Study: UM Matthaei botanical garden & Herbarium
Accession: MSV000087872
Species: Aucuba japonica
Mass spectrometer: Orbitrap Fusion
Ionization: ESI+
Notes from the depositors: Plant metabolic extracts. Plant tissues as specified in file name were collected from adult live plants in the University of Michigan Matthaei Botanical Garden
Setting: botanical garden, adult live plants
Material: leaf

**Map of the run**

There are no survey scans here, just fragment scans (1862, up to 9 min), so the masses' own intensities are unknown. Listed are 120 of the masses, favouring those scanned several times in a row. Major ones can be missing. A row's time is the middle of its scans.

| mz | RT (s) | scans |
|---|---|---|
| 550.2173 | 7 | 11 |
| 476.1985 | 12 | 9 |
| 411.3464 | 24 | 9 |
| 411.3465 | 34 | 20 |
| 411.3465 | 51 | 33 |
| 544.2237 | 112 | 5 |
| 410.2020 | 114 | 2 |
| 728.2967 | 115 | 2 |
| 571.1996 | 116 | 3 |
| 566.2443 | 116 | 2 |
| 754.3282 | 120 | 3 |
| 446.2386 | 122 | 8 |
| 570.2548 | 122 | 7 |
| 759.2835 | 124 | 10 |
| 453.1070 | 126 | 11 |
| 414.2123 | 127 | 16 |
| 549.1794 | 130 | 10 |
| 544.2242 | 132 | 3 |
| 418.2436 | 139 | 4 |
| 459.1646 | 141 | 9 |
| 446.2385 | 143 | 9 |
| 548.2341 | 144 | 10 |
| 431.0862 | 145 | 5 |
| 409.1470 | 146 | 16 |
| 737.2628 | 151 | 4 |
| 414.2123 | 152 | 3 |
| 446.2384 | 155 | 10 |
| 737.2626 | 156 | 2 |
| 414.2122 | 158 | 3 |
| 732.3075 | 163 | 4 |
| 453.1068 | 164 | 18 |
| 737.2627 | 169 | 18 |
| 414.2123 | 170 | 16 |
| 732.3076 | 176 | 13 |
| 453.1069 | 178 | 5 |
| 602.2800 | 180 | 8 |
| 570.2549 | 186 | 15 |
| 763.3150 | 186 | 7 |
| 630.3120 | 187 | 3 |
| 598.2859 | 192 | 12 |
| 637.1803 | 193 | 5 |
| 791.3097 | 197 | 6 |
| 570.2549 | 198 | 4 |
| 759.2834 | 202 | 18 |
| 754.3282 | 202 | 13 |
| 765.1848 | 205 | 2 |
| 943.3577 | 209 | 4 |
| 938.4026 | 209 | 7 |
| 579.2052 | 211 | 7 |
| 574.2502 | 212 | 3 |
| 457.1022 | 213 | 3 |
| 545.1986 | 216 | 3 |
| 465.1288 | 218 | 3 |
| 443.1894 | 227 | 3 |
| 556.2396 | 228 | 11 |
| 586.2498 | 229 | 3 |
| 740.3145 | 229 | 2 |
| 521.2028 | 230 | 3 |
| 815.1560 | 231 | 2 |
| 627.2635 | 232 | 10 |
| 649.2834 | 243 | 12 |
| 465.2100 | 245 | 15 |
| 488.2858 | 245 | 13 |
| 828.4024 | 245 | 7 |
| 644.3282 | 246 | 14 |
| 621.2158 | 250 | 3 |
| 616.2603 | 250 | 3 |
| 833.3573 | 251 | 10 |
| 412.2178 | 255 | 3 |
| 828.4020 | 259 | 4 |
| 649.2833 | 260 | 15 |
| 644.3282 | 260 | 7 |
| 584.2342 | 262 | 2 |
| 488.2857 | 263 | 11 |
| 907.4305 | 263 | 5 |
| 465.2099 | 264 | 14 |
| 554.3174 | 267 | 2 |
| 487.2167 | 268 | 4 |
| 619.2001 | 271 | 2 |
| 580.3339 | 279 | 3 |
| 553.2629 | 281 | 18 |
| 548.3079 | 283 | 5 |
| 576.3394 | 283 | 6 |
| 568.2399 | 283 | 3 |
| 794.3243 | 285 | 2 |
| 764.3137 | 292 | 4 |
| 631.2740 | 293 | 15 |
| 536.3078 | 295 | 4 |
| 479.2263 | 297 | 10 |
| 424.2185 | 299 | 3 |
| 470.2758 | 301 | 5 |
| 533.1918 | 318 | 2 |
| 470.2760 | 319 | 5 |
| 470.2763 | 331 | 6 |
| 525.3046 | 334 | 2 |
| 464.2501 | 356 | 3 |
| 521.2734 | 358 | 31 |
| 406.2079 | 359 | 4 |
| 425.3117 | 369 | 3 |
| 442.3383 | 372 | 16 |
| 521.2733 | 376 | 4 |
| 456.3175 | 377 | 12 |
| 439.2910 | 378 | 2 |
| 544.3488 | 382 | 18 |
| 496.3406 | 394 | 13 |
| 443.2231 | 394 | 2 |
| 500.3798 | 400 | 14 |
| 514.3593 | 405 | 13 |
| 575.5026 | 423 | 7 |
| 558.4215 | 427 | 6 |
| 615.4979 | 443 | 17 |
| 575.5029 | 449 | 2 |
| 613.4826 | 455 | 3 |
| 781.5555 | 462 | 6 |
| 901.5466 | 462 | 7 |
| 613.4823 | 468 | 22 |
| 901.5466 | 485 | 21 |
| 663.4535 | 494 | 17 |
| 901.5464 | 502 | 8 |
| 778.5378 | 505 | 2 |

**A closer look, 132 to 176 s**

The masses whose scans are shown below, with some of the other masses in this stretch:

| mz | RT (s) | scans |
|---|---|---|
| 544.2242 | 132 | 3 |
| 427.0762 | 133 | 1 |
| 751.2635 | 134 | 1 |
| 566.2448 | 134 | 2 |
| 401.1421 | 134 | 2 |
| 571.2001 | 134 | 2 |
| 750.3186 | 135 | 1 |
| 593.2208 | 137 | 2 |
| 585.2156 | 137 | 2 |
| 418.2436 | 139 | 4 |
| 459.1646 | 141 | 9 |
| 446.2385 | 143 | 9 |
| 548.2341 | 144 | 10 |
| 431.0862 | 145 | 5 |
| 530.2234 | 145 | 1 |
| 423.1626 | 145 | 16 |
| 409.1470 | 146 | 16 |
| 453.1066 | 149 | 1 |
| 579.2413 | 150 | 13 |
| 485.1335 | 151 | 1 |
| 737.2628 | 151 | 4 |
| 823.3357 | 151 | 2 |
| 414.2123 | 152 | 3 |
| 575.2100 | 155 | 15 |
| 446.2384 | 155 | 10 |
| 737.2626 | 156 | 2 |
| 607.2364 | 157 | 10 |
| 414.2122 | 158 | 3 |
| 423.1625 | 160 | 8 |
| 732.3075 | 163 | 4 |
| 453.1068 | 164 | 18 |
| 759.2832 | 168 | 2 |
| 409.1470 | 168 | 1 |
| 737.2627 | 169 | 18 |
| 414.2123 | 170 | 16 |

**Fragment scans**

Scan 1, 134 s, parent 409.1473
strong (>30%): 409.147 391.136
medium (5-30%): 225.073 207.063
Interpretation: C18H26NaO9+; most likely C18H26O9 as [M+Na]+. No structure assigned. (p = 0.82). Class: Carboxylic acids and derivatives.
Fragment ions:
  207.063 = C9H12NaO4+
  225.073 = C9H14NaO5+
  391.136 = C18H24NaO8+ loss of H2O
  409.147 = precursor

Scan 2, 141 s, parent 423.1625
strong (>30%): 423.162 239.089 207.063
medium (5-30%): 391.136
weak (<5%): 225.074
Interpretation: C19H28NaO9+; most likely C19H28O9 as [M+Na]+. No structure assigned. (p = 0.93).
Fragment ions:
  207.063 = C9H12NaO4+
  239.089 = C10H16NaO5+
  391.136 = C18H24NaO8+ loss of CH4O
  423.162 = precursor

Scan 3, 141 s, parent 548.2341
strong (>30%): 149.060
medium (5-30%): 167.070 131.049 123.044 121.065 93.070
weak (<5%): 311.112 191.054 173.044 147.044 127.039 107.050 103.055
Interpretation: C24H38NO13+; most likely C24H34O13 as [M+NH4]+. No structure assigned. (p = 0.96). Class: Prenol lipids.
Fragment ions:
  93.070 = C7H9+
  121.065 = C8H9O+
  123.044 = C7H7O2+
  131.049 = C9H7O+
  149.060 = C9H9O2+
  167.070 = C9H11O3+
  311.112 = C15H19O7+

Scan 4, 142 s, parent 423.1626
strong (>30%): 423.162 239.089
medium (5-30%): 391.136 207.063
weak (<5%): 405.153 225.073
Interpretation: C19H28NaO9+; most likely C19H28O9 as [M+Na]+. No structure assigned. (p = 0.93).
Fragment ions:
  207.063 = C9H12NaO4+
  239.089 = C10H16NaO5+
  391.136 = C18H24NaO8+ loss of CH4O
  423.162 = precursor

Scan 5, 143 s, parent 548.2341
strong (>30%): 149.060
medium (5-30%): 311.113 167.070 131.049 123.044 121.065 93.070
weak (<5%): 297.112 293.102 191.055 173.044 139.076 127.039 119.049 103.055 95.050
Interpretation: C24H38NO13+; most likely C24H34O13 as [M+NH4]+. No structure assigned. (p = 0.96). Class: Prenol lipids.
Fragment ions:
  93.070 = C7H9+
  121.065 = C8H9O+
  123.044 = C7H7O2+
  131.049 = C9H7O+
  149.060 = C9H9O2+
  167.070 = C9H11O3+
  311.113 = C15H19O7+

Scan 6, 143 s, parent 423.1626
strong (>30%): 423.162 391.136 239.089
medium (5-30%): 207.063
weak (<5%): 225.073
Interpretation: C19H28NaO9+; most likely C19H28O9 as [M+Na]+. No structure assigned. (p = 0.93).
Fragment ions:
  207.063 = C9H12NaO4+
  239.089 = C10H16NaO5+
  391.136 = C18H24NaO8+ loss of CH4O
  423.162 = precursor

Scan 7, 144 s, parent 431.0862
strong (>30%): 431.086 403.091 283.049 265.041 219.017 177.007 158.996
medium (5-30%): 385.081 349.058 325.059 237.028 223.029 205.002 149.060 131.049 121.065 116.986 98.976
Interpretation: Mass differences fit CO to 403.091, CH2O2 to 385.081. By mass alone: 121.065 C8H9O+. Tentative formulas, best first: C15H19N4O9S+, score 0.15. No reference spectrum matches.

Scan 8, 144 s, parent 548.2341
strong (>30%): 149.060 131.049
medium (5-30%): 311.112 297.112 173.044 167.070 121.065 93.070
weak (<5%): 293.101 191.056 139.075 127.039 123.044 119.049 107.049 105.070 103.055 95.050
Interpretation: C24H38NO13+; most likely C24H34O13 as [M+NH4]+. No structure assigned. (p = 0.96). Class: Prenol lipids.
Fragment ions:
  93.070 = C7H9+
  103.055 = C8H7+
  121.065 = C8H9O+
  123.044 = C7H7O2+
  131.049 = C9H7O+
  149.060 = C9H9O2+
  167.070 = C9H11O3+
  173.044 = C7H9O5+
  293.101 = C15H17O6+
  297.112 = C18H17O4+
  311.112 = C15H19O7+

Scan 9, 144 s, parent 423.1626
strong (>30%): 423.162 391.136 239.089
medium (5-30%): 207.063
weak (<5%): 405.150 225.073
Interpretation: C19H28NaO9+; most likely C19H28O9 as [M+Na]+. No structure assigned. (p = 0.93).
Fragment ions:
  207.063 = C9H12NaO4+
  239.089 = C10H16NaO5+
  391.136 = C18H24NaO8+ loss of CH4O
  423.162 = precursor

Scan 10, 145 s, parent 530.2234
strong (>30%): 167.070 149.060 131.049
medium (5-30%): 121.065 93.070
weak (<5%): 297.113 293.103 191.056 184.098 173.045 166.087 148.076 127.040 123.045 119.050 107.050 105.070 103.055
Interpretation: C24H36NO12+; most likely C24H32O12 as [M+NH4]+. No structure assigned. (p = 1.00).
Fragment ions:
  93.070 = C7H9+
  105.070 = C8H9+
  121.065 = C8H9O+
  123.045 = C7H7O2+
  131.049 = C9H7O+
  149.060 = C9H9O2+
  167.070 = C9H11O3+
  184.098 = C9H14NO3+
  191.056 = C7H11O6+

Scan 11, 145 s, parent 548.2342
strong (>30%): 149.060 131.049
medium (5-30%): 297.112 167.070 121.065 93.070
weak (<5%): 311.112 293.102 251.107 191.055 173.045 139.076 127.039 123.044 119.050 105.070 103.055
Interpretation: C24H38NO13+; most likely C24H34O13 as [M+NH4]+. No structure assigned. (p = 0.96). Class: Prenol lipids.
Fragment ions:
  93.070 = C7H9+
  121.065 = C8H9O+
  123.044 = C7H7O2+
  131.049 = C9H7O+
  149.060 = C9H9O2+
  167.070 = C9H11O3+
  173.045 = C7H9O5+
  293.102 = C15H17O6+
  297.112 = C18H17O4+
  311.112 = C15H19O7+

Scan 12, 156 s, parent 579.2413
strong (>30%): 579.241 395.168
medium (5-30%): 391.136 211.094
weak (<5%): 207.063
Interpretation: C27H40NaO12+; most likely C27H40O12 as [M+Na]+. No structure assigned. (p = 0.74).
Fragment ions:
  207.063 = C9H12NaO4+
  211.094 = C9H16NaO4+
  391.136 = C18H24NaO8+
  395.168 = C18H28NaO8+
  579.241 = precursor

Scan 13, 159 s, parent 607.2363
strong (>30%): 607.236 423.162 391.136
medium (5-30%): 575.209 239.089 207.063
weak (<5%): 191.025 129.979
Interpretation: C28H40NaO13+; most likely C28H40O13 as [M+Na]+. No structure assigned. (p = 0.96).
Fragment ions:
  207.063 = C9H12NaO4+
  239.089 = C10H16NaO5+
  391.136 = C18H24NaO8+
  423.162 = C19H28NaO9+
  575.209 = C27H36NaO12+ loss of CH4O
  607.236 = precursor

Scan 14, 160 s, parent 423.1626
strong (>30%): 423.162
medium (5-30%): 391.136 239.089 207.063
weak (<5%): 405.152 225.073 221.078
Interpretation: C19H28NaO9+; most likely C19H28O9 as [M+Na]+. No structure assigned. (p = 0.93).
Fragment ions:
  207.063 = C9H12NaO4+
  239.089 = C10H16NaO5+
  391.136 = C18H24NaO8+ loss of CH4O
  405.152 = C19H26NaO8+ loss of H2O
  423.162 = precursor

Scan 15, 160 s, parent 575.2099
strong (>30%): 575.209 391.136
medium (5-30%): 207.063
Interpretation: The ion is C27H36NaO12+. (p = 0.91).
Fragment ions:
  207.063 = C9H12NaO4+
  391.136 = C18H24NaO8+
  575.209 = precursor

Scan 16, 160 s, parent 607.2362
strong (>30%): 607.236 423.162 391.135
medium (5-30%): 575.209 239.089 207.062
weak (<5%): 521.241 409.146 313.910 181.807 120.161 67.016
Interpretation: C28H40NaO13+; most likely C28H40O13 as [M+Na]+. No structure assigned. (p = 0.96).
Fragment ions:
  207.062 = C9H12NaO4+
  239.089 = C10H16NaO5+
  391.135 = C18H24NaO8+
  423.162 = C19H28NaO9+
  575.209 = C27H36NaO12+ loss of CH4O
  607.236 = precursor

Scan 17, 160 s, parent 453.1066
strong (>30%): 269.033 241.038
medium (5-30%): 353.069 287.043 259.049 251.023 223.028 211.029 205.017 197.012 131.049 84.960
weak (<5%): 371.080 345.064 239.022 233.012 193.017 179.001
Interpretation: Level 4: C17H25O12S+.
Fragment ions:
  131.049 = C9H7O+
  179.001 = C5H7O5S+
  197.012 = C5H9O6S+
  205.017 = C7H9O5S+
  223.028 = C7H11O6S+
  233.012 = C8H9O6S+
  241.038 = C7H13O7S+
  251.023 = C8H11O7S+
  259.049 = C7H15O8S+
  269.033 = C8H13O8S+
  287.043 = C8H15O9S+
  353.069 = C16H17O7S+
  371.080 = C16H19O8S+

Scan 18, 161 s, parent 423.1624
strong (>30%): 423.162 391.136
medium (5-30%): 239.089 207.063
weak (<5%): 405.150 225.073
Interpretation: C19H28NaO9+; most likely C19H28O9 as [M+Na]+. No structure assigned. (p = 0.93).
Fragment ions:
  207.063 = C9H12NaO4+
  239.089 = C10H16NaO5+
  391.136 = C18H24NaO8+ loss of CH4O
  405.150 = C19H26NaO8+ loss of H2O
  423.162 = precursor

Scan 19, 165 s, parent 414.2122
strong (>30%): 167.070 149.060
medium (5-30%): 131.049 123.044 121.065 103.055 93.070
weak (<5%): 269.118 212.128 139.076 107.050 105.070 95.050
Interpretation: Tentative composition C20H32NO8+. (p = 0.73).
Fragment ions:
  93.070 = C7H9+
  103.055 = C8H7+
  121.065 = C8H9O+
  123.044 = C7H7O2+
  131.049 = C9H7O+
  149.060 = C9H9O2+
  167.070 = C9H11O3+
  212.128 = C11H18NO3+
  269.118 = C17H17O3+

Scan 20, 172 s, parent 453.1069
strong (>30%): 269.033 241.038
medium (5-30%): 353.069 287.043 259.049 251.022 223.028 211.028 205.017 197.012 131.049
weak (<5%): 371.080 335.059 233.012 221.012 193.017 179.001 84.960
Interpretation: Tentative formulas, best first: C17H25O12S+, score 0.89. Assuming C17H25O12S+: assigned ions: 371.080 C16H19O8S+, 353.069 C16H17O7S+, 287.043 C8H15O9S+, 269.033 C8H13O8S+, 259.049 C7H15O8S+, 251.022 C8H11O7S+, 241.038 C7H13O7S+, 233.012 C8H9O6S+, 223.028 C7H11O6S+, 211.028 C6H11O6S+, 205.017 C7H9O5S+, 197.012 C5H9O6S+, 193.017 C6H9O5S+, 131.049 C9H7O+. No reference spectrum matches.

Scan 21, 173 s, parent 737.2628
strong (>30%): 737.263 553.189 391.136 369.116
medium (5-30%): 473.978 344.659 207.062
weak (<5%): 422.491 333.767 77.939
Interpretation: C33H46NaO17+; most likely C33H46O17 as [M+Na]+. No structure assigned. (p = 0.88).
Fragment ions:
  207.062 = C9H12NaO4+
  369.116 = C15H22NaO9+
  391.136 = C18H24NaO8+
  553.189 = C24H34NaO13+
  737.263 = precursor

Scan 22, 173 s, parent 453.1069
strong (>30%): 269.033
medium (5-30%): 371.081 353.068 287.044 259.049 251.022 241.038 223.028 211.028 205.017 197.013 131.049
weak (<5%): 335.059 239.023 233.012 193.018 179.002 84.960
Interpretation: Tentative formulas, best first: C17H25O12S+, score 0.58. Assuming C17H25O12S+: fragment formulas: 371.081 C16H19O8S+, 353.068 C16H17O7S+, 287.044 C8H15O9S+, 269.033 C8H13O8S+, 259.049 C7H15O8S+, 251.022 C8H11O7S+, 241.038 C7H13O7S+, 223.028 C7H11O6S+, 211.028 C6H11O6S+, 205.017 C7H9O5S+, 197.013 C5H9O6S+, 193.018 C6H9O5S+, 131.049 C9H7O+. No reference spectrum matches.

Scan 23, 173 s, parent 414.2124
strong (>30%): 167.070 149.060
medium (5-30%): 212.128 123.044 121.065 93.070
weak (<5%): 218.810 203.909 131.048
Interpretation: Tentative composition C20H32NO8+. (p = 0.73).
Fragment ions:
  93.070 = C7H9+
  121.065 = C8H9O+
  123.044 = C7H7O2+
  149.060 = C9H9O2+
  167.070 = C9H11O3+
  212.128 = C11H18NO3+

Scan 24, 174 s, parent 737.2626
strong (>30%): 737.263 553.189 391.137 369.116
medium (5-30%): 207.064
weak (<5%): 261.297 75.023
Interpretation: C33H46NaO17+; most likely C33H46O17 as [M+Na]+. No structure assigned. (p = 0.88).
Fragment ions:
  207.064 = C9H12NaO4+
  369.116 = C15H22NaO9+
  391.137 = C18H24NaO8+
  553.189 = C24H34NaO13+
  737.263 = precursor

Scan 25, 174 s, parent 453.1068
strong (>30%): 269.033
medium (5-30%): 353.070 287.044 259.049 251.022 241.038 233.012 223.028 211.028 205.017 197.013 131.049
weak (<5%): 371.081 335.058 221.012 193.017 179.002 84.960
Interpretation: Tentative formulas, best first: C17H25O12S+, score 0.58. Assuming C17H25O12S+: assigned ions: 371.081 C16H19O8S+, 353.070 C16H17O7S+, 287.044 C8H15O9S+, 269.033 C8H13O8S+, 259.049 C7H15O8S+, 251.022 C8H11O7S+, 241.038 C7H13O7S+, 233.012 C8H9O6S+, 223.028 C7H11O6S+, 211.028 C6H11O6S+, 205.017 C7H9O5S+, 197.013 C5H9O6S+, 131.049 C9H7O+. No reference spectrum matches.

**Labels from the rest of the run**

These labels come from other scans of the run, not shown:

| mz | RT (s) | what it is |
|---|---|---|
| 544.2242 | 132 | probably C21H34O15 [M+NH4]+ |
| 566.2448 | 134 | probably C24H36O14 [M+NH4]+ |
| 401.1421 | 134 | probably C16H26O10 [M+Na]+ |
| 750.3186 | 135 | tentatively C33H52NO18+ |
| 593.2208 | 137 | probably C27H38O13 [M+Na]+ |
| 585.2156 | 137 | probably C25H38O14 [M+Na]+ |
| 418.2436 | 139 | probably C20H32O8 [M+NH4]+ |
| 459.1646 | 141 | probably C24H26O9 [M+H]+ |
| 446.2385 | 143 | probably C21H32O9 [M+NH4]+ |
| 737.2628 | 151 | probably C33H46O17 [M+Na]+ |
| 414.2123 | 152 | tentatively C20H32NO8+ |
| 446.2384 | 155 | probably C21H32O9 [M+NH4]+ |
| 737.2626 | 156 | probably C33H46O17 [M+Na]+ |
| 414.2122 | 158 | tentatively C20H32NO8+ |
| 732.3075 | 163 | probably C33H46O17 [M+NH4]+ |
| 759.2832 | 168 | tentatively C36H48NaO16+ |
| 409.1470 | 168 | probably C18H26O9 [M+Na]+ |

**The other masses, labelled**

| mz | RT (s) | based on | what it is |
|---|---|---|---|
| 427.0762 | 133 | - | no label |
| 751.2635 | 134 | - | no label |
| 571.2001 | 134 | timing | probably [M+Na]+ of the molecule that gives 566.2448 (C24H36O14) |
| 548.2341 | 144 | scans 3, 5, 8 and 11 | probably C24H34O13 [M+NH4]+ |
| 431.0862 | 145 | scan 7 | no label |
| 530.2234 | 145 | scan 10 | probably C24H32O12 [M+NH4]+ |
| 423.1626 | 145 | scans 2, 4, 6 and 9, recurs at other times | probably C19H28O9 [M+Na]+ (perhaps background, or a peak's tail) |
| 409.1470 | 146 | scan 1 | probably C18H26O9 [M+Na]+ |
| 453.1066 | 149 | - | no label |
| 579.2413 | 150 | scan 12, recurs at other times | probably C27H40O12 [M+Na]+ (perhaps background, or a peak's tail) |
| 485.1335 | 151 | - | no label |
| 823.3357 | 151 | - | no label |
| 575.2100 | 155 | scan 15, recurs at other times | C27H36NaO12+ (perhaps background, or a peak's tail) |
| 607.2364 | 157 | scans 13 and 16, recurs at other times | probably C28H40O13 [M+Na]+ (perhaps background, or a peak's tail) |
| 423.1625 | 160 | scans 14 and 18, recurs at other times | probably C19H28O9 [M+Na]+ (perhaps background, or a peak's tail) |
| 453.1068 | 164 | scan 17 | C17H25O12S+ |
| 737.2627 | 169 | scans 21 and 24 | probably C33H46O17 [M+Na]+ |
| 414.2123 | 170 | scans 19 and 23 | tentatively C20H32NO8+ |

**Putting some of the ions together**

- At 134 s, 2 masses probably come from one molecule, C24H36O14: 566.2448 [M+NH4]+ and 571.2001 [M+Na]+.